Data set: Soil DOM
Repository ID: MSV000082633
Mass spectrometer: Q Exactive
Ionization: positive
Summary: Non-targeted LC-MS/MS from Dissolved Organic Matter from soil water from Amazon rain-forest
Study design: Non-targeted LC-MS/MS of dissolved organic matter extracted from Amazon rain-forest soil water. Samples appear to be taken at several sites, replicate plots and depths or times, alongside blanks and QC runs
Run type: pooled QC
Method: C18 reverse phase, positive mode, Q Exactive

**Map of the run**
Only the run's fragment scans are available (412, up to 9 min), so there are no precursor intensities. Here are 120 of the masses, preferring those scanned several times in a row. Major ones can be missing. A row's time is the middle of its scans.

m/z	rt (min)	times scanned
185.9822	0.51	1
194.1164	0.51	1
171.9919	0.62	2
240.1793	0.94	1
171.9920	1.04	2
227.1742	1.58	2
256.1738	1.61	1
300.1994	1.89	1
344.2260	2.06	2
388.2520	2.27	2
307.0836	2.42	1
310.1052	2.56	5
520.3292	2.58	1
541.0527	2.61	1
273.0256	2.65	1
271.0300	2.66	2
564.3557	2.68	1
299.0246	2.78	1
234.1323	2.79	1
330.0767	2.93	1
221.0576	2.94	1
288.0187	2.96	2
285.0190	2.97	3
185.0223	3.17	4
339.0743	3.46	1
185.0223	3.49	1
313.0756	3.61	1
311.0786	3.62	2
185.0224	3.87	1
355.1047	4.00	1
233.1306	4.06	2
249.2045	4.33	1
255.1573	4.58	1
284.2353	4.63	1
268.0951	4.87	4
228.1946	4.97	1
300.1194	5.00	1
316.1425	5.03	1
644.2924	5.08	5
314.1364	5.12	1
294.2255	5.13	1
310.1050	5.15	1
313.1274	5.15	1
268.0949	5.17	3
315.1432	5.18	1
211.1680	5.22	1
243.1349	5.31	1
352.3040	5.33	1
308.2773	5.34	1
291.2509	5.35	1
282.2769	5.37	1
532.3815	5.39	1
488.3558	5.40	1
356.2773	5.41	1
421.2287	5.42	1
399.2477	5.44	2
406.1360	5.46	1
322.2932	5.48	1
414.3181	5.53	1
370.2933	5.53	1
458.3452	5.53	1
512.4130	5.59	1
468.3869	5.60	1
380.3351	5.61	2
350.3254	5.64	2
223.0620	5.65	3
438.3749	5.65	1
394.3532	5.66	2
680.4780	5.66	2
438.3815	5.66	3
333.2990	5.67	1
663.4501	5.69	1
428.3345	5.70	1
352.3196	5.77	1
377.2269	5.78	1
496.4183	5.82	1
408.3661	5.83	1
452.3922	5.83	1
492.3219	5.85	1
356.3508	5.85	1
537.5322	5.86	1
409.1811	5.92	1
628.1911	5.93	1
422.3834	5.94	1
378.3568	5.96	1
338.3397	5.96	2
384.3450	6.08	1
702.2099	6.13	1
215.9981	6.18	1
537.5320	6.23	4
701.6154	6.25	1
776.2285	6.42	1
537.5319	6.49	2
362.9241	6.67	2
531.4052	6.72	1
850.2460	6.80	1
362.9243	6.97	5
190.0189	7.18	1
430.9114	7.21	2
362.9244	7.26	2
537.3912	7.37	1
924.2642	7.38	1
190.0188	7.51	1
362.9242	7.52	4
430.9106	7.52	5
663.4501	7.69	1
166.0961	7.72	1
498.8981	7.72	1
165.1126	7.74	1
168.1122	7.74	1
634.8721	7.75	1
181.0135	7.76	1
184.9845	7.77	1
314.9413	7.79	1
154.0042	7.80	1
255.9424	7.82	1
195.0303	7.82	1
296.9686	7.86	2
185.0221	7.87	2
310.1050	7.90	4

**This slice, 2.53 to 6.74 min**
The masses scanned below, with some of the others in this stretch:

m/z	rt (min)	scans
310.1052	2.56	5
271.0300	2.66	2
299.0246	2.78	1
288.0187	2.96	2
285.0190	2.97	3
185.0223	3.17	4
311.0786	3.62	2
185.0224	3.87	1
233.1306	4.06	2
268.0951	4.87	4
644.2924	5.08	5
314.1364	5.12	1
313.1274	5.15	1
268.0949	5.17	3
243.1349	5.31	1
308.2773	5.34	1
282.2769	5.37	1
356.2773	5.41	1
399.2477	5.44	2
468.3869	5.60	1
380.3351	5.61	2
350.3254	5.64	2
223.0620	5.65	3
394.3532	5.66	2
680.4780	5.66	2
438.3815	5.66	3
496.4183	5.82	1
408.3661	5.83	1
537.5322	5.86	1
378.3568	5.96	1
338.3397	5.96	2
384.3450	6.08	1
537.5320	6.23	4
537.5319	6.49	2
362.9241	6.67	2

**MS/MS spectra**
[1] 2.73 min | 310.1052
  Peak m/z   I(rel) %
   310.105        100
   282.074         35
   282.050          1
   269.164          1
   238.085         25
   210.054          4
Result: Composition C18H16NO4+; not identified further. (p = 0.98).
Chance of each structure for C18H15NO4 [M+H]+: ethyl 4-(1,3-dioxo-4H-isoquinolin-2-yl)benzoate, CCOC(=O)c1ccc(N2C(=O)Cc3ccccc3C2=O)cc1: 4% | ethyl 2-(4-hydroxyphenyl)-4-oxoquinoline-1-carboxylate, CCOC(=O)n1c(-c2ccc(O)cc2)cc(=O)c2ccccc21: 3% | ethyl N-(2-oxo-3-phenylchromen-7-yl)carbamate, CCOC(=O)Nc1ccc2cc(-c3ccccc3)c(=O)oc2c1: 3% | other: 90%
Fragment ions: 210.054 C13H8NO2+ | 238.085 C15H12NO2+ (loss of C3H4O2) | 282.074 C16H12NO4+ (loss of C2H4) | 310.105 C18H16NO4+ precursor

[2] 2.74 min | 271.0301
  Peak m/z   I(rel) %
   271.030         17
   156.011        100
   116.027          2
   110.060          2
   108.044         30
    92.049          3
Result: Putatively sulfamethizole (C9H10N4O2S2, [M+H]+): Cc1nnc(NS(=O)(=O)c2ccc(N)cc2)s1 Isomers are not excluded. Class: Benzene and substituted derivatives.
Fragment ions: 92.049 C6H6N+ from *c1ccc(N)cc1 | 108.044 C6H6NO+ | 110.060 C6H8NO+ | 116.027 C3H6N3S+ | 156.011 C6H6NO2S+ from *S(=O)(=O)c1ccc(N)cc1 | 271.030 C9H11N4O2S2+ precursor

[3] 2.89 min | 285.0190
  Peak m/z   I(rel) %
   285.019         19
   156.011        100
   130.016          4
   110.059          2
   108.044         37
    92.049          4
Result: Putatively Sulfachloropyridazine (C10H9ClN4O2S, [M+H]+): c1(N)ccc(S(=O)(=O)Nc2ccc(Cl)nn2)cc1. Belongs to Benzene and substituted derivatives.
Fragment ions: 92.049 C6H6N+ from *c1ccc(N)cc1 | 108.044 C6H6NO+ | 110.059 C6H8NO+ | 130.016 C4H5ClN3+ from *Nc1ccc(Cl)nn1 | 156.011 C6H6NO2S+ from *S(=O)(=O)c1ccc(N)cc1 | 285.019 C10H10ClN4O2S+ precursor

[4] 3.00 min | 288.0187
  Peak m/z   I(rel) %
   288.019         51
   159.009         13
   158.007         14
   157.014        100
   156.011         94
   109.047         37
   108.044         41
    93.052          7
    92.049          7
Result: Likely formula C10H10ClN3O3S ([M+H]+, ion C10H11ClN3O3S+). (p = 0.92).
Chance of each structure for C10H10ClN3O3S [M+H]+: Cc1onc(NS(=O)(=O)c2ccc(N)cc2)c1Cl: 56% | other: 44%
Fragment ions: 92.049 C6H6N+ | 108.044 C6H6NO+ | 156.011 C6H6NO2S+ | 159.009 C6H7O3S+ | 288.019 C10H11ClN3O3S+ precursor

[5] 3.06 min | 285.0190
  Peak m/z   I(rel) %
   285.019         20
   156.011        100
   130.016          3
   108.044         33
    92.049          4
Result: Putatively Sulfachloropyridazine (C10H9ClN4O2S, [M+H]+): Nc1ccc(S(=O)(=O)Nc2ccc(Cl)nn2)cc1.
Fragment ions: 92.049 C6H6N+ from *c1ccc(N)cc1 | 108.044 C6H6NO+ | 130.016 C4H5ClN3+ from *Nc1ccc(Cl)nn1 | 156.011 C6H6NO2S+ from *S(=O)(=O)c1ccc(N)cc1 | 285.019 C10H10ClN4O2S+ precursor

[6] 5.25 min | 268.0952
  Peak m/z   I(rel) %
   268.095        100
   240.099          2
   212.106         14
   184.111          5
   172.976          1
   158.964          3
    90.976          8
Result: Ion formula probably C16H14NO3+. (p = 0.87). Likely class: Coumarins and derivatives.
Fragment ions: 184.111 C13H14N+ (loss of C3O3) | 212.106 C14H14NO+ (loss of C2O2) | 268.095 C16H14NO3+ precursor

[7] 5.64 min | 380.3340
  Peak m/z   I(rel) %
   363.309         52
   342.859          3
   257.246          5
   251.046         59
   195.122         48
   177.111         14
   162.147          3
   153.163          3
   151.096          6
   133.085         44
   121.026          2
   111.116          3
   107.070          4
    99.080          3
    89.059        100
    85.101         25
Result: Likely 3,6,9,12-Tetraoxatetracosan-1-ol, CCCCCCCCCCCCOCCOCCOCCOCCO or a close isomer (C20H42O5, [M+NH4]+). (p = 0.72).
Fragment ions: 85.101 C6H13+ | 107.070 C4H11O3+ | 151.096 C6H15O4+ | 195.122 C8H19O5+ | 363.309 C20H43O5+ (loss of NH3)

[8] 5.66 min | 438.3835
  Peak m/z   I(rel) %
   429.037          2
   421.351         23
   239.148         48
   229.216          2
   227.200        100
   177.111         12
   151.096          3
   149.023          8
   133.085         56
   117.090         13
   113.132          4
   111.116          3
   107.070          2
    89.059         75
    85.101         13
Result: Not annotated.

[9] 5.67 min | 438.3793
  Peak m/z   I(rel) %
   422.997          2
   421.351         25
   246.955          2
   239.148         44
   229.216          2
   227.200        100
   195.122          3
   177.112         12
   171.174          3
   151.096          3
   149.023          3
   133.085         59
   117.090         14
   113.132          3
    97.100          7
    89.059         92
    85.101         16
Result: Likely formula C23H48O6 ([M+NH4]+, ion C23H52NO6+). A better scan would help confirm this. (p = 0.84).
Fragment ions: 85.101 C6H13+ | 97.100 C7H13+ | 117.090 C6H13O2+ | 227.200 C14H27O2+ | 239.148 C10H23O6+ | 421.351 C23H49O6+ (loss of NH3)

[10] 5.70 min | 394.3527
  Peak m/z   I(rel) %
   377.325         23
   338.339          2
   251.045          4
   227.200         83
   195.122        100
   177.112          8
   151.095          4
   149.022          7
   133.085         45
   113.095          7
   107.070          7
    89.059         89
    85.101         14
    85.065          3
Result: Tentatively 2-[2-[2-(2-tridecoxyethoxy)ethoxy]ethoxy]ethanol, CCCCCCCCCCCCCOCCOCCOCCOCCO or a related isomer (C21H44O5, [M+NH4]+). (p = 0.53). Likely class: Organooxygen compounds.
Fragment ions: 85.101 C6H13+ | 107.070 C4H11O3+ | 113.095 C7H13O+ | 151.095 C6H15O4+ | 195.122 C8H19O5+ | 377.325 C21H45O5+ (loss of NH3)

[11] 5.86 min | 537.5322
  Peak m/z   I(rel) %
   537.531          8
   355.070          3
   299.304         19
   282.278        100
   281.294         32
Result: Likely N-[2-(hexadecanoylamino)ethyl]hexadecanamide, CCCCCCCCCCCCCCCC(=O)NCCNC(=O)CCCCCCCCCCCCCCC or a close isomer (C34H68N2O2, [M+H]+). (p = 0.73). Likely class: Fatty Acyls.
Fragment ions: 281.294 C18H37N2+ | 282.278 C18H36NO+ | 299.304 C18H39N2O+ | 537.531 C34H69N2O2+ precursor

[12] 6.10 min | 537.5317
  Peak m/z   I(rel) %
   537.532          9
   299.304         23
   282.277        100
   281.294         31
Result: Likely N-[2-(hexadecanoylamino)ethyl]hexadecanamide, CCCCCCCCCCCCCCCC(=O)NCCNC(=O)CCCCCCCCCCCCCCC or a close isomer (C34H68N2O2, [M+H]+). (p = 0.73). Likely class: Fatty Acyls.
Fragment ions: 281.294 C18H37N2+ | 282.277 C18H36NO+ | 299.304 C18H39N2O+ | 537.532 C34H69N2O2+ precursor

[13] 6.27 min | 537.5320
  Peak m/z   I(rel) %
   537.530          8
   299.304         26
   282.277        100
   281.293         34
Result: Likely N-[2-(hexadecanoylamino)ethyl]hexadecanamide, CCCCCCCCCCCCCCCC(=O)NCCNC(=O)CCCCCCCCCCCCCCC or a close isomer (C34H68N2O2, [M+H]+). (p = 0.73). Likely class: Fatty Acyls.
Fragment ions: 281.293 C18H37N2+ | 282.277 C18H36NO+ | 299.304 C18H39N2O+ | 537.530 C34H69N2O2+ precursor

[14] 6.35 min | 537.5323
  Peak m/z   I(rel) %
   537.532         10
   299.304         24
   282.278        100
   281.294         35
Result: Likely N-[2-(hexadecanoylamino)ethyl]hexadecanamide, CCCCCCCCCCCCCCCC(=O)NCCNC(=O)CCCCCCCCCCCCCCC or a close isomer (C34H68N2O2, [M+H]+). (p = 0.73). Likely class: Fatty Acyls.
Fragment ions: 281.294 C18H37N2+ | 282.278 C18H36NO+ | 299.304 C18H39N2O+ | 537.532 C34H69N2O2+ precursor

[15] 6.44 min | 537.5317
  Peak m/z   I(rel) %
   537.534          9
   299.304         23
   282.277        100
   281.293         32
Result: Likely N-[2-(hexadecanoylamino)ethyl]hexadecanamide, CCCCCCCCCCCCCCCC(=O)NCCNC(=O)CCCCCCCCCCCCCCC or a close isomer (C34H68N2O2, [M+H]+). (p = 0.73).
Fragment ions: 281.293 C18H37N2+ | 282.277 C18H36NO+ | 299.304 C18H39N2O+ | 537.534 C34H69N2O2+ precursor

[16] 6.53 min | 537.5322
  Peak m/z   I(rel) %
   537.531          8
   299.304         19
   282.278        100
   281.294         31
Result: Likely N-[2-(hexadecanoylamino)ethyl]hexadecanamide, CCCCCCCCCCCCCCCC(=O)NCCNC(=O)CCCCCCCCCCCCCCC or a close isomer (C34H68N2O2, [M+H]+). (p = 0.73). Likely class: Fatty Acyls.
Fragment ions: 281.294 C18H37N2+ | 282.278 C18H36NO+ | 299.304 C18H39N2O+ | 537.531 C34H69N2O2+ precursor

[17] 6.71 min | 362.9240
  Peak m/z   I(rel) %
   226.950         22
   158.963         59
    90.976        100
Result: Likely salt cluster ion. (p = 0.80)

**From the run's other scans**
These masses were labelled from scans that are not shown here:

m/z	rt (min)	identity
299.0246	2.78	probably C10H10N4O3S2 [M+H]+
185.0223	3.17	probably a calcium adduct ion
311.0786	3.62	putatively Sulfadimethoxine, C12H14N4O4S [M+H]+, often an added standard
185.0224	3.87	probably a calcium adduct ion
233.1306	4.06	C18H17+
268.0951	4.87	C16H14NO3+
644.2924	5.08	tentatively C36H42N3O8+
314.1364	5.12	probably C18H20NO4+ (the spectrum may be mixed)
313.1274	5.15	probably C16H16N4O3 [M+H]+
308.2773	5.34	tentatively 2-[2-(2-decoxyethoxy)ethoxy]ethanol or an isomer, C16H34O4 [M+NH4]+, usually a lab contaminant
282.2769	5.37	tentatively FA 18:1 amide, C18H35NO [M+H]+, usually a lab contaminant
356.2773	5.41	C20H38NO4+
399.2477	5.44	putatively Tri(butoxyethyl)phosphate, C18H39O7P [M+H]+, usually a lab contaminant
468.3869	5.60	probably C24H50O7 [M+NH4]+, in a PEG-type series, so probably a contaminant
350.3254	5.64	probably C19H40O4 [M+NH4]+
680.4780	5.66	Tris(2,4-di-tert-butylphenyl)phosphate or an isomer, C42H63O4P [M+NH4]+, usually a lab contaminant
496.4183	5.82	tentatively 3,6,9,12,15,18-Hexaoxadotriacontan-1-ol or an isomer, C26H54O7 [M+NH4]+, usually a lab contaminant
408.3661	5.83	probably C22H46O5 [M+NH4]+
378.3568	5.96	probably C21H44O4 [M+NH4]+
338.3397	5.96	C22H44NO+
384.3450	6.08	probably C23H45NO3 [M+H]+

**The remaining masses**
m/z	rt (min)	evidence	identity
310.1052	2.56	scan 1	C18H16NO4+
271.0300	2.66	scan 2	putatively sulfamethizole, C9H10N4O2S2 [M+H]+, often an added standard
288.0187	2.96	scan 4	probably C10H10ClN3O3S [M+H]+
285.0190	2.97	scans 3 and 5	putatively Sulfachloropyridazine, C10H9ClN4O2S [M+H]+, often an added standard
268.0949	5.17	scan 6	tentatively C16H14NO3+
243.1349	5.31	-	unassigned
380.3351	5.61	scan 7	likely 3,6,9,12-Tetraoxatetracosan-1-ol or an isomer, C20H42O5 [M+NH4]+, usually a lab contaminant
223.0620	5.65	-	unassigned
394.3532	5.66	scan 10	tentatively 2-[2-[2-(2-tridecoxyethoxy)ethoxy]ethoxy]ethanol or an isomer, C21H44O5 [M+NH4]+, usually a lab contaminant
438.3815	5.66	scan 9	probably C23H48O6 [M+NH4]+
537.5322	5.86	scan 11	likely N-[2-(hexadecanoylamino)ethyl]hexadecanamide or an isomer, C34H68N2O2 [M+H]+, usually a lab contaminant
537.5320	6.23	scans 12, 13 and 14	likely N-[2-(hexadecanoylamino)ethyl]hexadecanamide or an isomer, C34H68N2O2 [M+H]+, usually a lab contaminant
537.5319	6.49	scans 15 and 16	likely N-[2-(hexadecanoylamino)ethyl]hexadecanamide or an isomer, C34H68N2O2 [M+H]+, usually a lab contaminant
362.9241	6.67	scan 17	probably a salt cluster ion